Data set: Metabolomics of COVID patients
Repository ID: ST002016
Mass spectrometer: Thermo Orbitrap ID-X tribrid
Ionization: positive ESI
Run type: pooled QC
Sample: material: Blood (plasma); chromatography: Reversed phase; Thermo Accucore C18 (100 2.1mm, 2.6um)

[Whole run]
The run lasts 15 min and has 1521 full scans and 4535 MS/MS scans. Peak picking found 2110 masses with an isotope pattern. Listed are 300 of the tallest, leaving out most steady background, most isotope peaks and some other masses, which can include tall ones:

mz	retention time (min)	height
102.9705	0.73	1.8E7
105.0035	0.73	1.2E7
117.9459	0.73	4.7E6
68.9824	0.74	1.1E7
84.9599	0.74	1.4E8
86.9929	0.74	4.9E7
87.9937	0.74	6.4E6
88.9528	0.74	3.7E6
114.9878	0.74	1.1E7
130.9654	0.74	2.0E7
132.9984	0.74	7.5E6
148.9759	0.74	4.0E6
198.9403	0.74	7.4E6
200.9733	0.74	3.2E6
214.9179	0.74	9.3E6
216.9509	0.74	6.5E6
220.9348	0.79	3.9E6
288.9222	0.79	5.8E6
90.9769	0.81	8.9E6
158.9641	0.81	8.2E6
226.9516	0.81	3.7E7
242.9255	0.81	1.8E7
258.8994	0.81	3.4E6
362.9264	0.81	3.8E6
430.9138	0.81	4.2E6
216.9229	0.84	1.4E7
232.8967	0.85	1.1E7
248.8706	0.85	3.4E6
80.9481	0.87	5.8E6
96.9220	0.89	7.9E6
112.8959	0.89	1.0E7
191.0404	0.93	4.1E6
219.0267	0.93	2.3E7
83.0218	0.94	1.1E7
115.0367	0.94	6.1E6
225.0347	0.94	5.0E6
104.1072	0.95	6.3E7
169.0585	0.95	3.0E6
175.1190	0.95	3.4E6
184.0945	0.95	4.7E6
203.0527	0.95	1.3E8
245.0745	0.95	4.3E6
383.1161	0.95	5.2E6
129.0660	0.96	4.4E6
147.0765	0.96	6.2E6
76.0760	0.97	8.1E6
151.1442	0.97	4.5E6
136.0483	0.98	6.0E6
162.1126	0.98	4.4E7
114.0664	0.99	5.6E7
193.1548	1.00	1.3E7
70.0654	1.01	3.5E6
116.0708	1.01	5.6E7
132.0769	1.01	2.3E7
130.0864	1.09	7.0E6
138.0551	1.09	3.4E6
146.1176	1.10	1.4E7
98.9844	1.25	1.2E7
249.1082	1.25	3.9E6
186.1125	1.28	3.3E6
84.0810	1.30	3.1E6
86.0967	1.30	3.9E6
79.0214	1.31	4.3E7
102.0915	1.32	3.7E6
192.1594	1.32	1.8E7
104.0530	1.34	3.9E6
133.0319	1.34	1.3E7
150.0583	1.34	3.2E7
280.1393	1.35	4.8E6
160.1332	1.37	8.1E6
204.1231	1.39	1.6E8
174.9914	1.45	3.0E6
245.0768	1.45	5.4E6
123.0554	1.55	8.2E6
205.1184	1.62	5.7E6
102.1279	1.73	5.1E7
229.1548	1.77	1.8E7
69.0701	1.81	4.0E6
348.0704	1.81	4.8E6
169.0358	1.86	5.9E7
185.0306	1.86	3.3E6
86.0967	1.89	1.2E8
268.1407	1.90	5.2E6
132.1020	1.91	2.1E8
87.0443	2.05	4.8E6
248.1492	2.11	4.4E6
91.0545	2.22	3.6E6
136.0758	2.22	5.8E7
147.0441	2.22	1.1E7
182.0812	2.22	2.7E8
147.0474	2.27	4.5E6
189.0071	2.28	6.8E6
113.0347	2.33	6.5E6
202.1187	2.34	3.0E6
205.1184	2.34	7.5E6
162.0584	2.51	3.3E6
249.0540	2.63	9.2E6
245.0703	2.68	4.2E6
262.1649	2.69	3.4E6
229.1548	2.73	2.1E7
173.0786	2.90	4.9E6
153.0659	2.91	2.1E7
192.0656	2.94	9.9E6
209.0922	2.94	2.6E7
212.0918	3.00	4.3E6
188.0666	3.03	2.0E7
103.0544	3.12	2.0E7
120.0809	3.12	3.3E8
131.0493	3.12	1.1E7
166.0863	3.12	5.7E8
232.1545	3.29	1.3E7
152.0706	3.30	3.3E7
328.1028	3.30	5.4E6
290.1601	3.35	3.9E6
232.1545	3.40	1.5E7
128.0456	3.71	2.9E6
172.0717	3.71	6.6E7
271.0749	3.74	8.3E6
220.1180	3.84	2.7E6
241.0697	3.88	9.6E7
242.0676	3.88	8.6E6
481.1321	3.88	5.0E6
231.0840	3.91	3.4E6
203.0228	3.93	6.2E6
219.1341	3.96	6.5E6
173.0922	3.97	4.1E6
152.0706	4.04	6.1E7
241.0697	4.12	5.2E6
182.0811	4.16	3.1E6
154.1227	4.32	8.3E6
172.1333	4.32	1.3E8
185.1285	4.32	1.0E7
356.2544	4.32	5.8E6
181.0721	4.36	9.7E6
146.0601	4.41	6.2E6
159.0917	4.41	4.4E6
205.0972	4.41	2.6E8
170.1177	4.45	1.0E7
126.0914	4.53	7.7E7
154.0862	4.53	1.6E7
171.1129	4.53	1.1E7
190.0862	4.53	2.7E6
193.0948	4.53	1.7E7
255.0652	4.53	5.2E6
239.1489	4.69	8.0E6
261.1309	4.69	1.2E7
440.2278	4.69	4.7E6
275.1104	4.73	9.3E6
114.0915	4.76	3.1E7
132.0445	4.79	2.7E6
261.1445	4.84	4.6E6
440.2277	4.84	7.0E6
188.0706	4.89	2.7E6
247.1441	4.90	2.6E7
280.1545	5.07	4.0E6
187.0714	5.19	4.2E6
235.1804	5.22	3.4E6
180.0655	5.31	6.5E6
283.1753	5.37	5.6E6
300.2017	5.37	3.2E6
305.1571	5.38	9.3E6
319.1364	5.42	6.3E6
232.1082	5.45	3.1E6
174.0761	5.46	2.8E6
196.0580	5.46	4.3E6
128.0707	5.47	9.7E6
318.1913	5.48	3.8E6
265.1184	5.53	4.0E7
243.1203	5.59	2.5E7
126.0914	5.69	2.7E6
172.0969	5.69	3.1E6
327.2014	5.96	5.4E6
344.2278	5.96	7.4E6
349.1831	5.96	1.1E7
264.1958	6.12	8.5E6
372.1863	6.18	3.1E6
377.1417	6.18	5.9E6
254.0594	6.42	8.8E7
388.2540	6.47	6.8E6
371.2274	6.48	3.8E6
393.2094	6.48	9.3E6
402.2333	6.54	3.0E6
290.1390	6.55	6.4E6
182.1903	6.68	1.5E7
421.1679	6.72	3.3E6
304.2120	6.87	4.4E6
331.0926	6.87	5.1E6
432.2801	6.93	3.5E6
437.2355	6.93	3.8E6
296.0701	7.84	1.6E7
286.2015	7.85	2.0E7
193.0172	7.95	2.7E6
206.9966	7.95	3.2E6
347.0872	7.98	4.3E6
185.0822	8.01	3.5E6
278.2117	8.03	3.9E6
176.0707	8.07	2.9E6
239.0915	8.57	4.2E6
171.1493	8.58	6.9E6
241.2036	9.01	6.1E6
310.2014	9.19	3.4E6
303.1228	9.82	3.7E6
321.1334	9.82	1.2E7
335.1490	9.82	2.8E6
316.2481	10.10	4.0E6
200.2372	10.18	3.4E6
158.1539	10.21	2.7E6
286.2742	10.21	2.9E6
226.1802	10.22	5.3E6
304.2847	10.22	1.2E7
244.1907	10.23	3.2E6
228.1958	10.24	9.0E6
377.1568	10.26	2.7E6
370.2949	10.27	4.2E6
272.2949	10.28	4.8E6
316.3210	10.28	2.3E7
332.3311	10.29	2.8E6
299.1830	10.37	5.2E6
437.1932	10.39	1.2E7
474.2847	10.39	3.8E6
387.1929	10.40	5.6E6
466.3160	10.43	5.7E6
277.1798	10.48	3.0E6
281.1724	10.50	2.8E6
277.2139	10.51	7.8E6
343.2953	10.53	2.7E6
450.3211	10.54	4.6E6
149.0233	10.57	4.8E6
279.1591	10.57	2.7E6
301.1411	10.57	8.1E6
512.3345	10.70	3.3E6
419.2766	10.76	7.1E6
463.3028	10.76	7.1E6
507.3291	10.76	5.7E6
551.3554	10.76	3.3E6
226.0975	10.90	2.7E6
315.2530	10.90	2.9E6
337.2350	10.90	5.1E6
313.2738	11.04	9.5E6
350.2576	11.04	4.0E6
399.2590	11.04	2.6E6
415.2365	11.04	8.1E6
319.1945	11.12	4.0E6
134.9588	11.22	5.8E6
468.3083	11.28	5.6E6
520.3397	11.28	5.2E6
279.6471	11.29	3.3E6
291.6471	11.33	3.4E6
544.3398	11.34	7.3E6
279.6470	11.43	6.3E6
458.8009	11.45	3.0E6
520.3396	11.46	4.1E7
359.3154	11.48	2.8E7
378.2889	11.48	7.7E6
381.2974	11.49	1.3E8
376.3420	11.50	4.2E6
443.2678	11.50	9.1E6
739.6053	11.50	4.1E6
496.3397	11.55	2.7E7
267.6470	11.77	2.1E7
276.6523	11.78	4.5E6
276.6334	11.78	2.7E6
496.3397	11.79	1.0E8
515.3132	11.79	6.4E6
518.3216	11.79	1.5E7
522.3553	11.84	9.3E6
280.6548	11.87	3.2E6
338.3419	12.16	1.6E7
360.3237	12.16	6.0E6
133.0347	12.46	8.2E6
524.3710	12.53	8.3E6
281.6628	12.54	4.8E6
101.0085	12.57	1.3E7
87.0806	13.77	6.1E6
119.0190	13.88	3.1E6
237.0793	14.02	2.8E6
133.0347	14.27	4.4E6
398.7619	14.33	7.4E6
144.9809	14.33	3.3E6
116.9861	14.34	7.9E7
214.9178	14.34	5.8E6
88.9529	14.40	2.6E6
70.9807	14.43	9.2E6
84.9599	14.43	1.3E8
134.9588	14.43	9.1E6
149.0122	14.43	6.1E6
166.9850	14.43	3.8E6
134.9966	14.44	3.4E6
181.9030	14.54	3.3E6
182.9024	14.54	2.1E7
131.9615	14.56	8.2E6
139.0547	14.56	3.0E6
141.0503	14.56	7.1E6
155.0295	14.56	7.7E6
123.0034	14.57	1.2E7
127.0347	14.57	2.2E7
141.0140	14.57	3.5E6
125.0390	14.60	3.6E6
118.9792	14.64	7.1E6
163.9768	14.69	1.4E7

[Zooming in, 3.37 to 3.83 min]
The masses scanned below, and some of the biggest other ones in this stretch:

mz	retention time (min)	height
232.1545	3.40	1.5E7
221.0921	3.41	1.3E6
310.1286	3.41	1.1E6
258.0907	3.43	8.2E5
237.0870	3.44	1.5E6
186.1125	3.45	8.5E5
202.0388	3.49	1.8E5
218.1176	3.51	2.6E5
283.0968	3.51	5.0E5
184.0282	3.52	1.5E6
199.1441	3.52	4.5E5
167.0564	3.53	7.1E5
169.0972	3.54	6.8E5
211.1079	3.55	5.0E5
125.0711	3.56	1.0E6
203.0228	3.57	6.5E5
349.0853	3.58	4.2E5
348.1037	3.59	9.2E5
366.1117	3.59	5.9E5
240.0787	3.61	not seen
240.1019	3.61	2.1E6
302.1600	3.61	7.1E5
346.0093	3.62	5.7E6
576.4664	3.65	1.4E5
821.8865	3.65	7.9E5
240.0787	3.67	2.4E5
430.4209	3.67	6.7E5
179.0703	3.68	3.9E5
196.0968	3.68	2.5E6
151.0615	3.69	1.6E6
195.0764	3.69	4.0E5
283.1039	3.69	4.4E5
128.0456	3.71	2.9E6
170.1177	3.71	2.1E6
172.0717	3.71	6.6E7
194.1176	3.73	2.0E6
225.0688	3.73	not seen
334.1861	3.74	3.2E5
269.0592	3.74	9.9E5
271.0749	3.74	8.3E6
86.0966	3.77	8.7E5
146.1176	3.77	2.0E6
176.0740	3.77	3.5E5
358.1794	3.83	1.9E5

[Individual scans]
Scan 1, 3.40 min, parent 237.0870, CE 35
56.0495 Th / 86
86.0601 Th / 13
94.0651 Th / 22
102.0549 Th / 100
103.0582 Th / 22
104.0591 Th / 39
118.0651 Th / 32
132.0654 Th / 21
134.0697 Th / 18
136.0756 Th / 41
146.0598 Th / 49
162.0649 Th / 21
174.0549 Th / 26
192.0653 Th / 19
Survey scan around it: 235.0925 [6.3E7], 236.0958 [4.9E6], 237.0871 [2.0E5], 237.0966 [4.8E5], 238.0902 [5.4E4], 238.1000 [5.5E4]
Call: Likely Formylkynurenine, NC(CC(=O)c1ccccc1NC=O)C(=O)O (C11H12N2O4, [M+H]+). (p = 0.84) The spectrum may be mixed.
Candidates for C11H12N2O4 [M+H]+, with the chance of each:
- Formylkynurenine, NC(CC(=O)c1ccccc1NC=O)C(=O)O, p=0.84
- 4-(2-aminophenyl)-2-formamido-4-oxobutanoic acid, Nc1ccccc1C(=O)CC(NC=O)C(=O)O, p=0.07
- not listed, p=0.09
Peak formulas, by exact mass:
- m/z 192.0653 C10H10NO3+ (CH3NO lost)
- m/z 174.0549 C10H8NO2+ (CH5NO2 lost)
- m/z 146.0598 C9H8NO+ (C2H5NO3 lost)
- m/z 136.0756 C8H10NO+ (C3H3NO3 lost)
- m/z 132.0654 C5H10NO3+ (C6H3NO lost)
- m/z 118.0651 C8H8N+ (C3H5NO4 lost)
- m/z 102.0549 C4H8NO2+ (C7H5NO2 lost)
- m/z 94.0651 C6H8N+ (C5H5NO4 lost)
- m/z 86.0601 C4H8NO+ (C7H5NO3 lost)
- m/z 56.0495 C3H6N+ (C8H7NO4 lost)

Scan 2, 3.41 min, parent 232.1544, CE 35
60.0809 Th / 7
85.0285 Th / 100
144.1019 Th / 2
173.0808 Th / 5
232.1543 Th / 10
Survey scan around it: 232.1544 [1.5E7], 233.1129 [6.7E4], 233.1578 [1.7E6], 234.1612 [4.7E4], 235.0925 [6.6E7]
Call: [M]+ of CAR 4:0, C11H22NO4; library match, given at the level the spectrum supports.
Peak formulas, by exact mass:
- m/z 232.1543 C11H22NO4+ precursor
- m/z 173.0808 C8H13O4+ (C3H9N lost)
- m/z 144.1019 C7H14NO2+ (C4H8O2 lost)
- m/z 85.0285 C4H5O2+ (C7H17NO2 lost)
- m/z 60.0809 C3H10N+ (C8H12O4 lost)

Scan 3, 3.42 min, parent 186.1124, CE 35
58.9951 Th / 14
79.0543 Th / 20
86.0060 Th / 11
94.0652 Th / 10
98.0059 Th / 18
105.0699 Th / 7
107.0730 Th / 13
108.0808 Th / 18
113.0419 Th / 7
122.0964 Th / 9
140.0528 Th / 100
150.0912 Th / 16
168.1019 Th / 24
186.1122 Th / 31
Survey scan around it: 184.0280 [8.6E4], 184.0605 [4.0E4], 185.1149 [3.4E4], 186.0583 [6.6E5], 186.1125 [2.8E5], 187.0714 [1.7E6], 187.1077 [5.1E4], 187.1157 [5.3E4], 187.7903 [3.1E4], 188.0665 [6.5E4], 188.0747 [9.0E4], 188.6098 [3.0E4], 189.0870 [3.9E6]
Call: Tentative composition C9H16NO3+. The spectrum may be mixed.

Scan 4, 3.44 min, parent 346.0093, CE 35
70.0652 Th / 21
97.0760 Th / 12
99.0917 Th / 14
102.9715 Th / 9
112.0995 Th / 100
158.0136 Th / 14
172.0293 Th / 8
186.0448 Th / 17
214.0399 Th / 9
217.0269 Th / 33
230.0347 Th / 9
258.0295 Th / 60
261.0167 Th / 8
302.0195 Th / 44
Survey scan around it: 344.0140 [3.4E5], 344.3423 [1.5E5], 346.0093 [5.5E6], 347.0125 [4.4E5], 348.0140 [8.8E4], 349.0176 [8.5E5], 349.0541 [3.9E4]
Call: Mass differences fit CO2 to 302.0195. Small ions: 99.0917 C5H11N2+, 97.0760 C5H9N2+, 70.0652 C4H8N+. Possible markers: 70.0652 (proline immonium). No formula scored well. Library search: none.

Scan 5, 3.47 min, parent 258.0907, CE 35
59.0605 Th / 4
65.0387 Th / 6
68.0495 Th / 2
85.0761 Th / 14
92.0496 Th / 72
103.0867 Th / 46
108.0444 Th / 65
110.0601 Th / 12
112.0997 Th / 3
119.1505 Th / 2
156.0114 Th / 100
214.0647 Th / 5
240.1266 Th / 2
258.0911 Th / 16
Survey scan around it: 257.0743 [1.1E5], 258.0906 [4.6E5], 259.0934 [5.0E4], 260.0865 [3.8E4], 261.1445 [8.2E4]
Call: Ion C10H16N3O3S+, likely [M+H]+ of C10H15N3O3S; structure open. (p = 0.98).
Peak formulas, by exact mass:
- m/z 258.0911 C10H16N3O3S+ precursor
- m/z 214.0647 C8H12N3O2S+ (C2H4O lost)
- m/z 156.0114 C6H6NO2S+ (C4H10N2O lost)
- m/z 110.0601 C6H8NO+ (C4H8N2O2S lost)
- m/z 108.0444 C6H6NO+ (C4H10N2O2S lost)
- m/z 103.0867 C4H11N2O+ (C6H5NO2S lost)
- m/z 92.0496 C6H6N+ (C4H10N2O3S lost)
- m/z 85.0761 C4H9N2+ (C6H7NO3S lost)
- m/z 65.0387 C5H5+ (C5H11N3O3S lost)
- m/z 59.0605 C2H7N2+ (C8H9NO3S lost)

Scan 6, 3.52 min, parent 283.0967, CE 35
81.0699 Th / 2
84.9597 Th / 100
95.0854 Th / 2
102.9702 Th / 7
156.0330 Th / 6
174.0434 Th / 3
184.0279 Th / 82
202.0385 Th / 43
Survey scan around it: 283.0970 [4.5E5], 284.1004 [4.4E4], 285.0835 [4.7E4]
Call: Likely calcium adduct ion: CaC11H19N2O4+. (p = 0.77)

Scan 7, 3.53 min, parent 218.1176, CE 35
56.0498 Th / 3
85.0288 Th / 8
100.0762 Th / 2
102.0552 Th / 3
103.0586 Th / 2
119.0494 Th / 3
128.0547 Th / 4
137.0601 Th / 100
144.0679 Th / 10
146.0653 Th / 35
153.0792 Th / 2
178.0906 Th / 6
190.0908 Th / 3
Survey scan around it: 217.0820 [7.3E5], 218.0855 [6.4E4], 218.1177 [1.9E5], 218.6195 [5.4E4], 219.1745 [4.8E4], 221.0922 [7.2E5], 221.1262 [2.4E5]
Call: The ion is C13H16NO2+. (p = 0.93).
Peak formulas, by exact mass:
- m/z 137.0601 C8H9O2+ (C5H7N lost)
- m/z 85.0288 C4H5O2+ (C9H11N lost)

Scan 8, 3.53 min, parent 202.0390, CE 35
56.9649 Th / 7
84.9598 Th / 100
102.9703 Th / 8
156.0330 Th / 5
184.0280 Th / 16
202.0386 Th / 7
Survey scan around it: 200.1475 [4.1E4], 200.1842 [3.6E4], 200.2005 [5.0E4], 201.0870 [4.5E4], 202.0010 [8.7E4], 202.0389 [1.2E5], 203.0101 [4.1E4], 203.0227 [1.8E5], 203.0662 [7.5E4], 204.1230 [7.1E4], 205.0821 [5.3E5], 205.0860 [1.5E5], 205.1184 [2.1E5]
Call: Likely calcium adduct ion: CaC6H12NO4+. (p = 0.93)

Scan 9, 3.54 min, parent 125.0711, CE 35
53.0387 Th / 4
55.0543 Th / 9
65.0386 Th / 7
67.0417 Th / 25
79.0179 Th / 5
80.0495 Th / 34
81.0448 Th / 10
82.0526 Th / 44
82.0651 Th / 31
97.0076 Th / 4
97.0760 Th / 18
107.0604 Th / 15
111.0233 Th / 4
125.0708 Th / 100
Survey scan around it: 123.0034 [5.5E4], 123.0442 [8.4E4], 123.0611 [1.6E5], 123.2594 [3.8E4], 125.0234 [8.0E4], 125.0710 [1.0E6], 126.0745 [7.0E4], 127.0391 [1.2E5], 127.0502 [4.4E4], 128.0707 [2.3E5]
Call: The ion is C6H9N2O+. (p = 0.97).
Peak formulas, by exact mass:
- m/z 125.0708 C6H9N2O+ precursor
- m/z 107.0604 C6H7N2+ (H2O lost)
- m/z 97.0760 C5H9N2+ (CO lost)
- m/z 82.0651 C5H8N+ (HNCO lost)
- m/z 81.0448 C4H5N2+ (C2H4O lost)
- m/z 80.0495 C5H6N+ (CH3NO lost)
- m/z 79.0179 C5H3O+ (CH6N2 lost)
- m/z 65.0386 C5H5+ (CH4N2O lost)
- m/z 55.0543 C4H7+ (C2H2N2O lost)
- m/z 53.0387 C4H5+ (C2H4N2O lost)

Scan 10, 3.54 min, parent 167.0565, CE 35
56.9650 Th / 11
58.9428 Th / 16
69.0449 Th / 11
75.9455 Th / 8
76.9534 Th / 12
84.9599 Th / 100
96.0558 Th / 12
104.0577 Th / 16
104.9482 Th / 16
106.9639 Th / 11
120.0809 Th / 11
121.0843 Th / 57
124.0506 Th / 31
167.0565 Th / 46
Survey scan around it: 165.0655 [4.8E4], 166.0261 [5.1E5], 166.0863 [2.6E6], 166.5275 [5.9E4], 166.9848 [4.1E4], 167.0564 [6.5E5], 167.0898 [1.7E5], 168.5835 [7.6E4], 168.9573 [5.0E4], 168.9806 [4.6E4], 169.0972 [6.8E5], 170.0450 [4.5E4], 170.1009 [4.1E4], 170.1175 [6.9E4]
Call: Tentative composition C6H7N4O2+. Some main peaks are unassigned, so the spectrum may be mixed.

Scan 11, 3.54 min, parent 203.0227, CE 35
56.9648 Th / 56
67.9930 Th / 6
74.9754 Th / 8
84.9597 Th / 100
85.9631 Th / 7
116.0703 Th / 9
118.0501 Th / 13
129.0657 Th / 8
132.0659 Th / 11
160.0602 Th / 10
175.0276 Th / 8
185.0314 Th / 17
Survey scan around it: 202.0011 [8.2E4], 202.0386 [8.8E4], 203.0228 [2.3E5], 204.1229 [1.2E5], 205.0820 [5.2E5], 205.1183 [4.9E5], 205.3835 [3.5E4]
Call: Mass differences fit C6H10O4 to 56.9648. No formula scored well. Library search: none.

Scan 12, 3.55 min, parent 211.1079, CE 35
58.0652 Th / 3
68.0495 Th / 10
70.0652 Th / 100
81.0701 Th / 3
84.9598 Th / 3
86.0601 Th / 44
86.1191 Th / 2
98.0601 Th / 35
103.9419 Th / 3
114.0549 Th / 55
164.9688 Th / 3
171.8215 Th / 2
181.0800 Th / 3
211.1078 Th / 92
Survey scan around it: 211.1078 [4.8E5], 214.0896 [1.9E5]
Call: [M+H]+ of C10H14N2O3; a weak lead is Cyclic-Pro-hyp, O=C1C2CC(O)CN2C(=O)C2CCCN12 or something close to it. (p = 0.59).
Peak formulas, by exact mass:
- m/z 211.1078 C10H15N2O3+ precursor
- m/z 114.0549 C5H8NO2+ (C5H7NO lost)
- m/z 98.0601 C5H8NO+ (C5H7NO2 lost)
- m/z 86.0601 C4H8NO+ (C6H7NO2 lost)
- m/z 70.0652 C4H8N+ (C6H7NO3 lost)
- m/z 68.0495 C4H6N+ (C6H9NO3 lost)

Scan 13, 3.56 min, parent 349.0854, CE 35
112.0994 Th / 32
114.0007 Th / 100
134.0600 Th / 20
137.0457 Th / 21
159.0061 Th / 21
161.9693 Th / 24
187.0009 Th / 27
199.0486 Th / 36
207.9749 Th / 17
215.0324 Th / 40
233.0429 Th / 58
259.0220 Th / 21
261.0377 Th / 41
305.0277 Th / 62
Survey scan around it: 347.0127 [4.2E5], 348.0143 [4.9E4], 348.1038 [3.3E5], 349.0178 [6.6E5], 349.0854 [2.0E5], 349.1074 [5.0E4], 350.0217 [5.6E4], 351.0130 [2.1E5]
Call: Tentative composition C16H17N2O5S+. This spectrum alone may not be enough to confirm it. The spectrum may be mixed.

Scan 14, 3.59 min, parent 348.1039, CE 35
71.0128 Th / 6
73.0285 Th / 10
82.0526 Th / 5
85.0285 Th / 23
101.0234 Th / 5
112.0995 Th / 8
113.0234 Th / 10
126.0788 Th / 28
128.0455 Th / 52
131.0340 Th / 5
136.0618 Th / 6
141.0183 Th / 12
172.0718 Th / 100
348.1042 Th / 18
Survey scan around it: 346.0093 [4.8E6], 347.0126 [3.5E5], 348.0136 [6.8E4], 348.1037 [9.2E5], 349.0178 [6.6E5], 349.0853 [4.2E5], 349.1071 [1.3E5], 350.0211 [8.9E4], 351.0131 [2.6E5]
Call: Likely Cc1ncc([N+](=O)[O-])n1CCOC1OC(C(=O)O)C(O)C(O)C1O or a close isomer (C12H17N3O9, [M+H]+). (p = 0.78). Likely class: Organooxygen compounds.
Peak formulas, by exact mass:
- m/z 348.1042 C12H18N3O9+ precursor
- m/z 172.0718 C6H10N3O3+ (C6H8O6 lost)
- m/z 141.0183 C6H5O4+
- m/z 131.0340 C5H7O4+
- m/z 128.0455 C4H6N3O2+
- m/z 113.0234 C5H5O3+
- m/z 101.0234 C4H5O3+
- m/z 85.0285 C4H5O2+
- m/z 73.0285 C3H5O2+
- m/z 71.0128 C3H3O2+

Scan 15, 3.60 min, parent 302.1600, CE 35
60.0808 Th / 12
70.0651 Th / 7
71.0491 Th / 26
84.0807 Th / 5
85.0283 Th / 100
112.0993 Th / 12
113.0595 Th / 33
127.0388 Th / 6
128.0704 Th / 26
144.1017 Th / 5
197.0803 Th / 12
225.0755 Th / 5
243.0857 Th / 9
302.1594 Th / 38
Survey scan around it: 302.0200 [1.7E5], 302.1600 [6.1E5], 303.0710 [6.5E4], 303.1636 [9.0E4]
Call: Lipid: CAR 7:2;O2 (C14H23NO6, [M+H]+).
Peak formulas, by exact mass:
- m/z 302.1594 C14H24NO6+ precursor
- m/z 243.0857 C11H15O6+ (C3H9N lost)
- m/z 225.0755 C11H13O5+
- m/z 197.0803 C10H13O4+ (C4H11NO2 lost)
- m/z 144.1017 C7H14NO2+ (C7H10O4 lost)
- m/z 128.0704 C6H10NO2+ (C8H14O4 lost)
- m/z 127.0388 C6H7O3+ (C8H17NO3 lost)
- m/z 113.0595 C6H9O2+ (C8H15NO4 lost)
- m/z 85.0283 C4H5O2+
- m/z 84.0807 C5H10N+
- m/z 71.0491 C4H7O+
- m/z 70.0651 C4H8N+
- m/z 60.0808 C3H10N+

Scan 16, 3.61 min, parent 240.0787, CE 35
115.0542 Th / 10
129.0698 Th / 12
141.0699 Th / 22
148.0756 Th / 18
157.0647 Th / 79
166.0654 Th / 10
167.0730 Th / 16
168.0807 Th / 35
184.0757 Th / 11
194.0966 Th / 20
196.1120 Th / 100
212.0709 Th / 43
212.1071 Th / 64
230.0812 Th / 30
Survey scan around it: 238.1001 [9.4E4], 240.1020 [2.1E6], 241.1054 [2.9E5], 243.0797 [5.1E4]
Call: Tentative composition C12H15ClNO2+. This scan alone may not settle the call.

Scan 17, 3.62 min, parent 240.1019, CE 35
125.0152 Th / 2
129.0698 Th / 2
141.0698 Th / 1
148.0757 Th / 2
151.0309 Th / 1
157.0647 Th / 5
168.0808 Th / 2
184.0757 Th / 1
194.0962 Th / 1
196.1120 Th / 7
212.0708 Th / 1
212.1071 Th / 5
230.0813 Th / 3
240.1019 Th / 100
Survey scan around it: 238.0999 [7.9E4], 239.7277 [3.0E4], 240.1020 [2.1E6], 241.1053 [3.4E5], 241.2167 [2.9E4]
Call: The ion is C15H14NO2+. (p = 0.99).
Peak formulas, by exact mass:
- m/z 240.1019 C15H14NO2+ precursor
- m/z 212.1071 C14H14NO+ (CO lost)
- m/z 212.0708 C13H10NO2+ (C2H4 lost)
- m/z 196.1120 C14H14N+ (CO2 lost)
- m/z 194.0962 C14H12N+ (CH2O2 lost)
- m/z 184.0757 C12H10NO+ (C3H4O lost)
- m/z 168.0808 C12H10N+ (C3H4O2 lost)
- m/z 157.0647 C11H9O+ (C4H5NO lost)
- m/z 148.0757 C9H10NO+ (C6H4O lost)
- m/z 141.0698 C11H9+ (C4H5NO2 lost)
- m/z 129.0698 C10H9+ (C5H5NO2 lost)

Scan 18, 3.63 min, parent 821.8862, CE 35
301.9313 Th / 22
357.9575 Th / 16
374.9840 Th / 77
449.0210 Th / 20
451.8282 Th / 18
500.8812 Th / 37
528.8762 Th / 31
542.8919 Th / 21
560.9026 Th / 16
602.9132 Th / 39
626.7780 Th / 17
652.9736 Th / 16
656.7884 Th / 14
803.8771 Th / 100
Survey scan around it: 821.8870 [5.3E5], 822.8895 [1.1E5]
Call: The ion is C32H24Br3KN3O6+.

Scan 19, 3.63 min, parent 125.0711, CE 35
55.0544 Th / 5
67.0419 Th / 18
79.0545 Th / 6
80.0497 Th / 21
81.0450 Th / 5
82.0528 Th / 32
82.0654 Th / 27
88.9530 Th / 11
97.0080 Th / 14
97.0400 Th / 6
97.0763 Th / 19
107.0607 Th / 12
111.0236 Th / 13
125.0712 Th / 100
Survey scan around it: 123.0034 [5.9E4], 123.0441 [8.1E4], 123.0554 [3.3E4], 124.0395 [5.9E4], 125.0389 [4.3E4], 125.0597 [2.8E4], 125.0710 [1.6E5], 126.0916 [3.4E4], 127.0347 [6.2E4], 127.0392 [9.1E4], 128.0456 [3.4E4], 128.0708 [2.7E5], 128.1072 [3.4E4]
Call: The ion is C6H9N2O+. (p = 0.97).
Peak formulas, by exact mass:
- m/z 125.0712 C6H9N2O+ precursor
- m/z 107.0607 C6H7N2+ (H2O lost)
- m/z 97.0763 C5H9N2+ (CO lost)
- m/z 97.0400 C4H5N2O+ (C2H4 lost)
- m/z 82.0654 C5H8N+ (HNCO lost)
- m/z 81.0450 C4H5N2+ (C2H4O lost)
- m/z 80.0497 C5H6N+ (CH3NO lost)
- m/z 55.0544 C4H7+ (C2H2N2O lost)

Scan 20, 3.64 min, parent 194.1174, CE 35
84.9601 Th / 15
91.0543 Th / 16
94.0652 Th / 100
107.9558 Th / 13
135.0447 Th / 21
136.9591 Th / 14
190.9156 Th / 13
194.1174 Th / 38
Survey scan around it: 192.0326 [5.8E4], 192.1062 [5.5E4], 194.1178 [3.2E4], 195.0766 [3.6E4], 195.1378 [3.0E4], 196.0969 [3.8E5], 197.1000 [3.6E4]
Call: Ion C11H16NO2+, likely [M+H]+ of C11H15NO2; structure open. (p = 0.95).
Candidates for C11H15NO2 [M+H]+, with the chance of each:
- 4-(Butylamino)benzoic acid, CCCCNc1ccc(C(=O)O)cc1, p=0.18
- 3-(furan-3-yl)-1-azabicyclo[2.2.2]octan-3-ol, OC1(c2ccoc2)CN2CCC1CC2, p=0.03
- not listed, p=0.79
Peak formulas, by exact mass:
- m/z 194.1174 C11H16NO2+ precursor
- m/z 135.0447 C8H7O2+ (C3H9N lost)
- m/z 94.0652 C6H8N+ (C5H8O2 lost)
- m/z 91.0543 C7H7+ (C4H9NO2 lost)

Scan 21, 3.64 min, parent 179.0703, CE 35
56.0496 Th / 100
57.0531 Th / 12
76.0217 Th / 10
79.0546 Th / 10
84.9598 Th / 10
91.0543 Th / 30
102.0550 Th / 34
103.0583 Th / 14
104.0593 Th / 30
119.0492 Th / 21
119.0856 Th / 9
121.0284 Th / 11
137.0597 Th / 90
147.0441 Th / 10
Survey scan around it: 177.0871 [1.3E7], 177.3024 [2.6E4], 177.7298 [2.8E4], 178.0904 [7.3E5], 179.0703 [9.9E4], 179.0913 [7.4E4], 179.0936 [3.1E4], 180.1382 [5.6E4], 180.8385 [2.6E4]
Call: Ion C10H11O3+, likely [M+H]+ of C10H10O3; structure open. Some main peaks are unassigned, so the spectrum may be mixed. The spectrum may be mixed.

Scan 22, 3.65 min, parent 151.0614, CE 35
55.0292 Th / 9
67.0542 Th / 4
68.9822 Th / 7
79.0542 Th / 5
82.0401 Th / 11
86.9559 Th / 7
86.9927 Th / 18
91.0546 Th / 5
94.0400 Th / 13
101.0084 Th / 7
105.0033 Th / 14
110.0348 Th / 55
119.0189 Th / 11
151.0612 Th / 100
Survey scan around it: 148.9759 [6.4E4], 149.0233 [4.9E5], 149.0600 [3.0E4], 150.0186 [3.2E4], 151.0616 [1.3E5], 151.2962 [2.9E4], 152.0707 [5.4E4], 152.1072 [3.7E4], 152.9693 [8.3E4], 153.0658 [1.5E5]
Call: The ion is C6H7N4O+. (p = 1.00).
Peak formulas, by exact mass:
- m/z 151.0612 C6H7N4O+ precursor
- m/z 110.0348 C4H4N3O+ (C2H3N lost)
- m/z 94.0400 C4H4N3+ (C2H3NO lost)
- m/z 82.0401 C3H4N3+ (C3H3NO lost)
- m/z 55.0292 C2H3N2+ (C4H4N2O lost)

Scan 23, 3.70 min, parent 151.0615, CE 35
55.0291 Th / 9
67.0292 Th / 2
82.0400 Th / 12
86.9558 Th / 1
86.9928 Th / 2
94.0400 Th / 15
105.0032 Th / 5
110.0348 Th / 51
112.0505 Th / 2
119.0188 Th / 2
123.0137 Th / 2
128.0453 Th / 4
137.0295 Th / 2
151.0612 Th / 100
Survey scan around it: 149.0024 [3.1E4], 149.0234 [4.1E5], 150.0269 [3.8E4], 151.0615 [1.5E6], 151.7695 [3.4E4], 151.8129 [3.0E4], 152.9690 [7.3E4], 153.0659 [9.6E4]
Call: The ion is C6H7N4O+. (p = 1.00).
Peak formulas, by exact mass:
- m/z 151.0612 C6H7N4O+ precursor
- m/z 110.0348 C4H4N3O+ (C2H3N lost)
- m/z 94.0400 C4H4N3+ (C2H3NO lost)
- m/z 82.0400 C3H4N3+ (C3H3NO lost)
- m/z 67.0292 C3H3N2+ (C3H4N2O lost)
- m/z 55.0291 C2H3N2+ (C4H4N2O lost)

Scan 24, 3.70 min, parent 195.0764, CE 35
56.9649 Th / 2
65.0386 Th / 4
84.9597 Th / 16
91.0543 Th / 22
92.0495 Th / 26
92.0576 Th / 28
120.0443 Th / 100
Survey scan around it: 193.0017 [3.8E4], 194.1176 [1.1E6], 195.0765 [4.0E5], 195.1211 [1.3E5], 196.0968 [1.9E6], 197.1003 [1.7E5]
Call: Likely 4-Aminohippuric acid, Nc1ccc(C(=O)NCC(=O)O)cc1 (C9H10N2O3, [M+H]+). (p = 0.75).
Candidates for C9H10N2O3 [M+H]+, with the chance of each:
- 4-Aminohippuric acid, Nc1ccc(C(=O)NCC(=O)O)cc1, p=0.75
- 2-Aminohippuric acid, Nc1ccccc1C(=O)NCC(=O)O, p=0.06
- not listed, p=0.19
Peak formulas, by exact mass:
- m/z 120.0443 C7H6NO+ from *C(=O)c1ccc(N)cc1
- m/z 92.0495 C6H6N+ from *c1ccc(N)cc1
- m/z 91.0543 C7H7+ (C2H4N2O3 lost)
- m/z 65.0386 C5H5+ (C4H6N2O3 lost)

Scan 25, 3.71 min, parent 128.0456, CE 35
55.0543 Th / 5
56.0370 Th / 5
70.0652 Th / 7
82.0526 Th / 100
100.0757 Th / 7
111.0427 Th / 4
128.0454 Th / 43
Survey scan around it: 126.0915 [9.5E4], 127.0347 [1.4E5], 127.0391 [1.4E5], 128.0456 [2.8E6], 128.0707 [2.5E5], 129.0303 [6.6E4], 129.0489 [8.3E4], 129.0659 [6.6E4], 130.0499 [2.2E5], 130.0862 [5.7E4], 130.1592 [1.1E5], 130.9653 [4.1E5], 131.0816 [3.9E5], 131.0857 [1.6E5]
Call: The ion is C4H6N3O2+. May be an in-source fragment.

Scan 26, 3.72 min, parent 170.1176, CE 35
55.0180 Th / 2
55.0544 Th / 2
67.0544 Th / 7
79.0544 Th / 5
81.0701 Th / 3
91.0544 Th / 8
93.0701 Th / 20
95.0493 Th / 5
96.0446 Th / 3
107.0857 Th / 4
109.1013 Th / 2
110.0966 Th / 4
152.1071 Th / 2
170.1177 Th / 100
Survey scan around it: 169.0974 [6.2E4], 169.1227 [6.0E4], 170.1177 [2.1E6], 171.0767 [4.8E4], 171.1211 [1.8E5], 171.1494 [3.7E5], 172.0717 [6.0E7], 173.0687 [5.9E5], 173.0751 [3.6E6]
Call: Ion C9H16NO2+, likely [M+H]+ of C9H15NO2; structure open. (p = 0.97).
Peak formulas, by exact mass:
- m/z 170.1177 C9H16NO2+ precursor
- m/z 152.1071 C9H14NO+ (H2O lost)
- m/z 110.0966 C7H12N+ (C2H4O2 lost)
- m/z 109.1013 C8H13+ (CH3NO2 lost)
- m/z 107.0857 C8H11+ (CH5NO2 lost)
- m/z 96.0446 C5H6NO+ (C4H10O lost)
- m/z 95.0493 C6H7O+ (C3H9NO lost)
- m/z 93.0701 C7H9+ (C2H7NO2 lost)
- m/z 91.0544 C7H7+
- m/z 81.0701 C6H9+ (C3H7NO2 lost)
- m/z 79.0544 C6H7+ (C3H9NO2 lost)
- m/z 67.0544 C5H7+ (C4H9NO2 lost)
- m/z 55.0544 C4H7+ (C5H9NO2 lost)
- m/z 55.0180 C3H3O+ (C6H13NO lost)

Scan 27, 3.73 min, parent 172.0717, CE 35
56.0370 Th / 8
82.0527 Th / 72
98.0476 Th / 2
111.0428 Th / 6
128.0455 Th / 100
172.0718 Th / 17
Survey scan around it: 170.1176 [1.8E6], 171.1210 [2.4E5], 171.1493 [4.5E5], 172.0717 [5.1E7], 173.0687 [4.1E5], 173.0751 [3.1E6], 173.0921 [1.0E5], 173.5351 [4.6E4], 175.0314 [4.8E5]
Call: C6H9N3O3, seen as [M+H]+. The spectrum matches Metronidazole, Cc1ncc([N+](=O)[O-])n1CCO (MSI level 2).
Peak formulas, by exact mass:
- m/z 172.0718 C6H10N3O3+ precursor
- m/z 128.0455 C4H6N3O2+ (C2H4O lost)

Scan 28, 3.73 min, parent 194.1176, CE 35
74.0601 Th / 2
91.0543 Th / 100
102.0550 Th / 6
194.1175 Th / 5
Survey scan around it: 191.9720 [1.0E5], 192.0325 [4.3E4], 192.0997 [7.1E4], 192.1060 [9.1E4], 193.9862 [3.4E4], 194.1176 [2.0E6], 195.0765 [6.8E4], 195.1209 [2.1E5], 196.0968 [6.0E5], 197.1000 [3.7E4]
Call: The ion is C11H16NO2+. (p = 0.99).
Peak formulas, by exact mass:
- m/z 194.1175 C11H16NO2+ precursor
- m/z 102.0550 C4H8NO2+ (C7H8 lost)
- m/z 91.0543 C7H7+ (C4H9NO2 lost)

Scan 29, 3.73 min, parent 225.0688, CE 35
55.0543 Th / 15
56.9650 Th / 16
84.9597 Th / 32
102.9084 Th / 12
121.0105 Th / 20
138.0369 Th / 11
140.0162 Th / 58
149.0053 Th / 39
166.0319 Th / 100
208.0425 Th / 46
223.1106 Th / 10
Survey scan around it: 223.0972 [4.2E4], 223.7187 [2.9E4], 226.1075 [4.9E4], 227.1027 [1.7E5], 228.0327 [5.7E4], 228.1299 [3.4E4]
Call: Formula only (level 4): C10H12N2O2S, [M+H]+.
Peak formulas, by exact mass:
- m/z 208.0425 C10H10NO2S+ (NH3 lost)
- m/z 166.0319 C8H8NOS+ (C2H5NO lost)
- m/z 149.0053 C8H5OS+ (C2H8N2O lost)
- m/z 140.0162 C6H6NOS+ (C4H7NO lost)
- m/z 138.0369 C7H8NS+ (C3H5NO2 lost)
- m/z 121.0105 C7H5S+ (C3H8N2O2 lost)
- m/z 55.0543 C4H7+ (C6H6N2O2S lost)

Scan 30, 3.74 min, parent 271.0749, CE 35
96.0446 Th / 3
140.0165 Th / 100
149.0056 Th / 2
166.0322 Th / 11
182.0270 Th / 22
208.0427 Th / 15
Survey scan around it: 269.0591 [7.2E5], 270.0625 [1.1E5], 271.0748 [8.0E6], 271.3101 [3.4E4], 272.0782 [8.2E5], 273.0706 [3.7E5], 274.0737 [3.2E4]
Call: Likely 3-(Cystein-S-yl)paracetamol, CC(=O)Nc1ccc(O)c(SCC(N)C(=O)O)c1 (C11H14N2O4S, [M+H]+). (p = 0.75).
Candidates for C11H14N2O4S [M+H]+, with the chance of each:
- 3-(Cystein-S-yl)paracetamol, CC(=O)Nc1ccc(O)c(SCC(N)C(=O)O)c1, p=0.75
- CC(=O)Nc1ccc(O)cc1SCC(N)C(=O)O, p=0.04
- not listed, p=0.21
Peak formulas, by exact mass:
- m/z 208.0427 C10H10NO2S+ (CH5NO2 lost)
- m/z 182.0270 C8H8NO2S+ from *Sc1cc(NC(C)=O)ccc1O
- m/z 166.0322 C8H8NOS+ (C3H7NO3 lost)
- m/z 140.0165 C6H6NOS+ (C5H9NO3 lost)

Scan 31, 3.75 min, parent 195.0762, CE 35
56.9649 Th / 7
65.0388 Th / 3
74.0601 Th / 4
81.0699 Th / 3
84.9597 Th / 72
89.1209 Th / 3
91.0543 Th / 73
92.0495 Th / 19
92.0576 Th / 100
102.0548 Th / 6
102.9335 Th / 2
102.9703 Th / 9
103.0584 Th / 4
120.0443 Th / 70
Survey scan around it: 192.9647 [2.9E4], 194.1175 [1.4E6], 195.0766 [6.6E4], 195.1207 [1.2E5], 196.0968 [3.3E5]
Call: Likely 4-Aminohippuric acid, Nc1ccc(C(=O)NCC(=O)O)cc1 (C9H10N2O3, [M+H]+). The spectrum may be mixed.

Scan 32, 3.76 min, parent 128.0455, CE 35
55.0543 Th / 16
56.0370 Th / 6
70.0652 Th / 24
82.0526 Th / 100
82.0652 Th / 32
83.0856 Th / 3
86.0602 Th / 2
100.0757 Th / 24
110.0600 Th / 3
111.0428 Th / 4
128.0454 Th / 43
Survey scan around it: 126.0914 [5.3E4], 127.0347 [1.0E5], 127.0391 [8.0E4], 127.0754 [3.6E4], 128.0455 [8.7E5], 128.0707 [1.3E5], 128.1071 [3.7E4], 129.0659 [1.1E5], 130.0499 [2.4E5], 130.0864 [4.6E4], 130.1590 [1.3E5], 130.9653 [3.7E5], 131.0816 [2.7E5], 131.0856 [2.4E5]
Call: Comes out with scan 27, whose fragments include this mass, so it may be a piece broken off in the ion source. Without that clue: The ion is C4H6N3O2+. May be an in-source fragment.

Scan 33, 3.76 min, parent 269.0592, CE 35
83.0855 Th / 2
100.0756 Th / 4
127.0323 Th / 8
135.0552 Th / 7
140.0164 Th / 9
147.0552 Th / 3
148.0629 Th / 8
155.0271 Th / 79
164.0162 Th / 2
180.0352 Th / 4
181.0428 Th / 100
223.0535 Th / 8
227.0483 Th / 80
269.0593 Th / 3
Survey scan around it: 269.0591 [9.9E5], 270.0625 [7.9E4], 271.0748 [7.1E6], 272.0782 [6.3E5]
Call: Ion C11H13N2O4S+, likely [M+H]+ of C11H12N2O4S; structure open. (p = 0.87).
Peak formulas, by exact mass:
- m/z 269.0593 C11H13N2O4S+ precursor
- m/z 227.0483 C9H11N2O3S+ (C2H2O lost)
- m/z 223.0535 C10H11N2O2S+ (CH2O2 lost)
- m/z 181.0428 C8H9N2OS+ (C3H4O3 lost)
- m/z 155.0271 C6H7N2OS+ (C5H6O3 lost)
- m/z 140.0164 C6H6NOS+ (C5H7NO3 lost)
- m/z 135.0552 C7H7N2O+ (C4H6O3S lost)
- m/z 127.0323 C5H7N2S+ (C6H6O4 lost)

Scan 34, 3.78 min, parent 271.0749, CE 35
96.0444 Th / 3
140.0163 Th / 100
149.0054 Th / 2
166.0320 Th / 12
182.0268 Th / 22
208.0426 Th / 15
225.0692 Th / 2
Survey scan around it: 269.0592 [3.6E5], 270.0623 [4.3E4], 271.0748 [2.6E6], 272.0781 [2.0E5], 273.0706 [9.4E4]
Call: Likely 3-(Cystein-S-yl)paracetamol, CC(=O)Nc1ccc(O)c(SCC(N)C(=O)O)c1 (C11H14N2O4S, [M+H]+). (p = 0.75).
Candidates for C11H14N2O4S [M+H]+, with the chance of each:
- 3-(Cystein-S-yl)paracetamol, CC(=O)Nc1ccc(O)c(SCC(N)C(=O)O)c1, p=0.75
- CC(=O)Nc1ccc(O)cc1SCC(N)C(=O)O, p=0.04
- not listed, p=0.21
Peak formulas, by exact mass:
- m/z 208.0426 C10H10NO2S+ (CH5NO2 lost)
- m/z 182.0268 C8H8NO2S+ from *Sc1cc(NC(C)=O)ccc1O
- m/z 166.0320 C8H8NOS+ (C3H7NO3 lost)
- m/z 140.0163 C6H6NOS+ (C5H9NO3 lost)

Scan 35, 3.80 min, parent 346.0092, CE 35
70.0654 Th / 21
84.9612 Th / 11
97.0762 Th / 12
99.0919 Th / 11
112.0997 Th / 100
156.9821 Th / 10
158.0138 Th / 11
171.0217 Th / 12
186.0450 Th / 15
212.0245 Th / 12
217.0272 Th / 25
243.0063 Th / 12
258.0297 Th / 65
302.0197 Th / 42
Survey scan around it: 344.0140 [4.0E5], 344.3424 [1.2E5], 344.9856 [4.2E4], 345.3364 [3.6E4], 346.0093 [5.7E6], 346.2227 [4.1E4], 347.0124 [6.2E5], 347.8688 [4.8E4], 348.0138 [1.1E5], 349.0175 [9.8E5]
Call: Mass differences fit CO2 to 302.0197. Small ions: 99.0919 C5H11N2+, 97.0762 C5H9N2+, 70.0654 C4H8N+. Possible markers: 70.0654 (proline immonium). No formula scored well. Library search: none.

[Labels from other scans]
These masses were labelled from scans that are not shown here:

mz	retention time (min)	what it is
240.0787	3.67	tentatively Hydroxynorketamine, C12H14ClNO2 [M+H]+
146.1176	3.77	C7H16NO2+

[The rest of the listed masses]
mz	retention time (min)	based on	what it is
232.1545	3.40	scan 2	putatively CAR 4:0, C11H22NO4 [M]+
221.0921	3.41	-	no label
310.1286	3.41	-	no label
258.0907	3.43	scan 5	probably C10H15N3O3S [M+H]+
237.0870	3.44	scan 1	likely Formylkynurenine, C11H12N2O4 [M+H]+ (the spectrum may be mixed)
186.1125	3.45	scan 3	tentatively C9H16NO3+ (the spectrum may be mixed)
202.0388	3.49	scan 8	probably a calcium adduct ion
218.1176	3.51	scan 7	C13H16NO2+
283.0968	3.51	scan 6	probably a calcium adduct ion
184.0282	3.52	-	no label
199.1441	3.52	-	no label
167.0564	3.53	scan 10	tentatively C6H7N4O2+ (the spectrum may be mixed)
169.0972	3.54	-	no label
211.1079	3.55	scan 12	tentatively Cyclic-Pro-hyp or an isomer, C10H14N2O3 [M+H]+
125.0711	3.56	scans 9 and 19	C6H9N2O+
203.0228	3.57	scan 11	no label
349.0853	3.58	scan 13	tentatively C16H17N2O5S+ (the spectrum may be mixed)
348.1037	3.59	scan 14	likely Cc1ncc([N+](=O)[O-])n1CCOC1OC(C(=O)O)C(O)C(O)C1O or an isomer, C12H17N3O9 [M+H]+
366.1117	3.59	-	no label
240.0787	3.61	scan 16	tentatively C12H15ClNO2+ (not in the survey scan, so doubtful)
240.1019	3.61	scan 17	C15H14NO2+
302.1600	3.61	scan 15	CAR 7:2;O2, C14H23NO6 [M+H]+
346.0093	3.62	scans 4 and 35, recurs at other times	no label (perhaps background, or a peak's tail)
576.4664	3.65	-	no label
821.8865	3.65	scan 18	probably C32H24Br3KN3O6+
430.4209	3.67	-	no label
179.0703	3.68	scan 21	probably C10H10O3 [M+H]+ (the spectrum may be mixed)
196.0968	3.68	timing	probably [M+NH4]+ of the molecule that gives 179.0703 (C10H10O3)
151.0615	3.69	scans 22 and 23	C6H7N4O+
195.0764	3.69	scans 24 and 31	likely 4-Aminohippuric acid, C9H10N2O3 [M+H]+
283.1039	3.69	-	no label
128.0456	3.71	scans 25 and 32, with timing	C4H6N3O2+, probably an in-source fragment of the molecule that gives 172.0717 (putatively Metronidazole)
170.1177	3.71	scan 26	probably C9H15NO2 [M+H]+
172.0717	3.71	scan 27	putatively Metronidazole, C6H9N3O3 [M+H]+
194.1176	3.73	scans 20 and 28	probably C11H15NO2 [M+H]+
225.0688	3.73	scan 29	probably C10H12N2O2S [M+H]+ (not in the survey scan, so doubtful)
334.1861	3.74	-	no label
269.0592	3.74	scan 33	probably C11H12N2O4S [M+H]+
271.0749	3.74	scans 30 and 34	likely 3-(Cystein-S-yl)paracetamol, C11H14N2O4S [M+H]+
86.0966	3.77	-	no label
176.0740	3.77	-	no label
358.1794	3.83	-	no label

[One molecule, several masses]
- At 3.68 min, 2 masses probably come from one molecule, C10H10O3: 179.0703 [M+H]+ and 196.0968 [M+NH4]+.
- At 3.71 min, 2 masses probably come from one molecule, putatively Metronidazole (C6H9N3O3): 172.0717 [M+H]+ and 128.0456 fragment.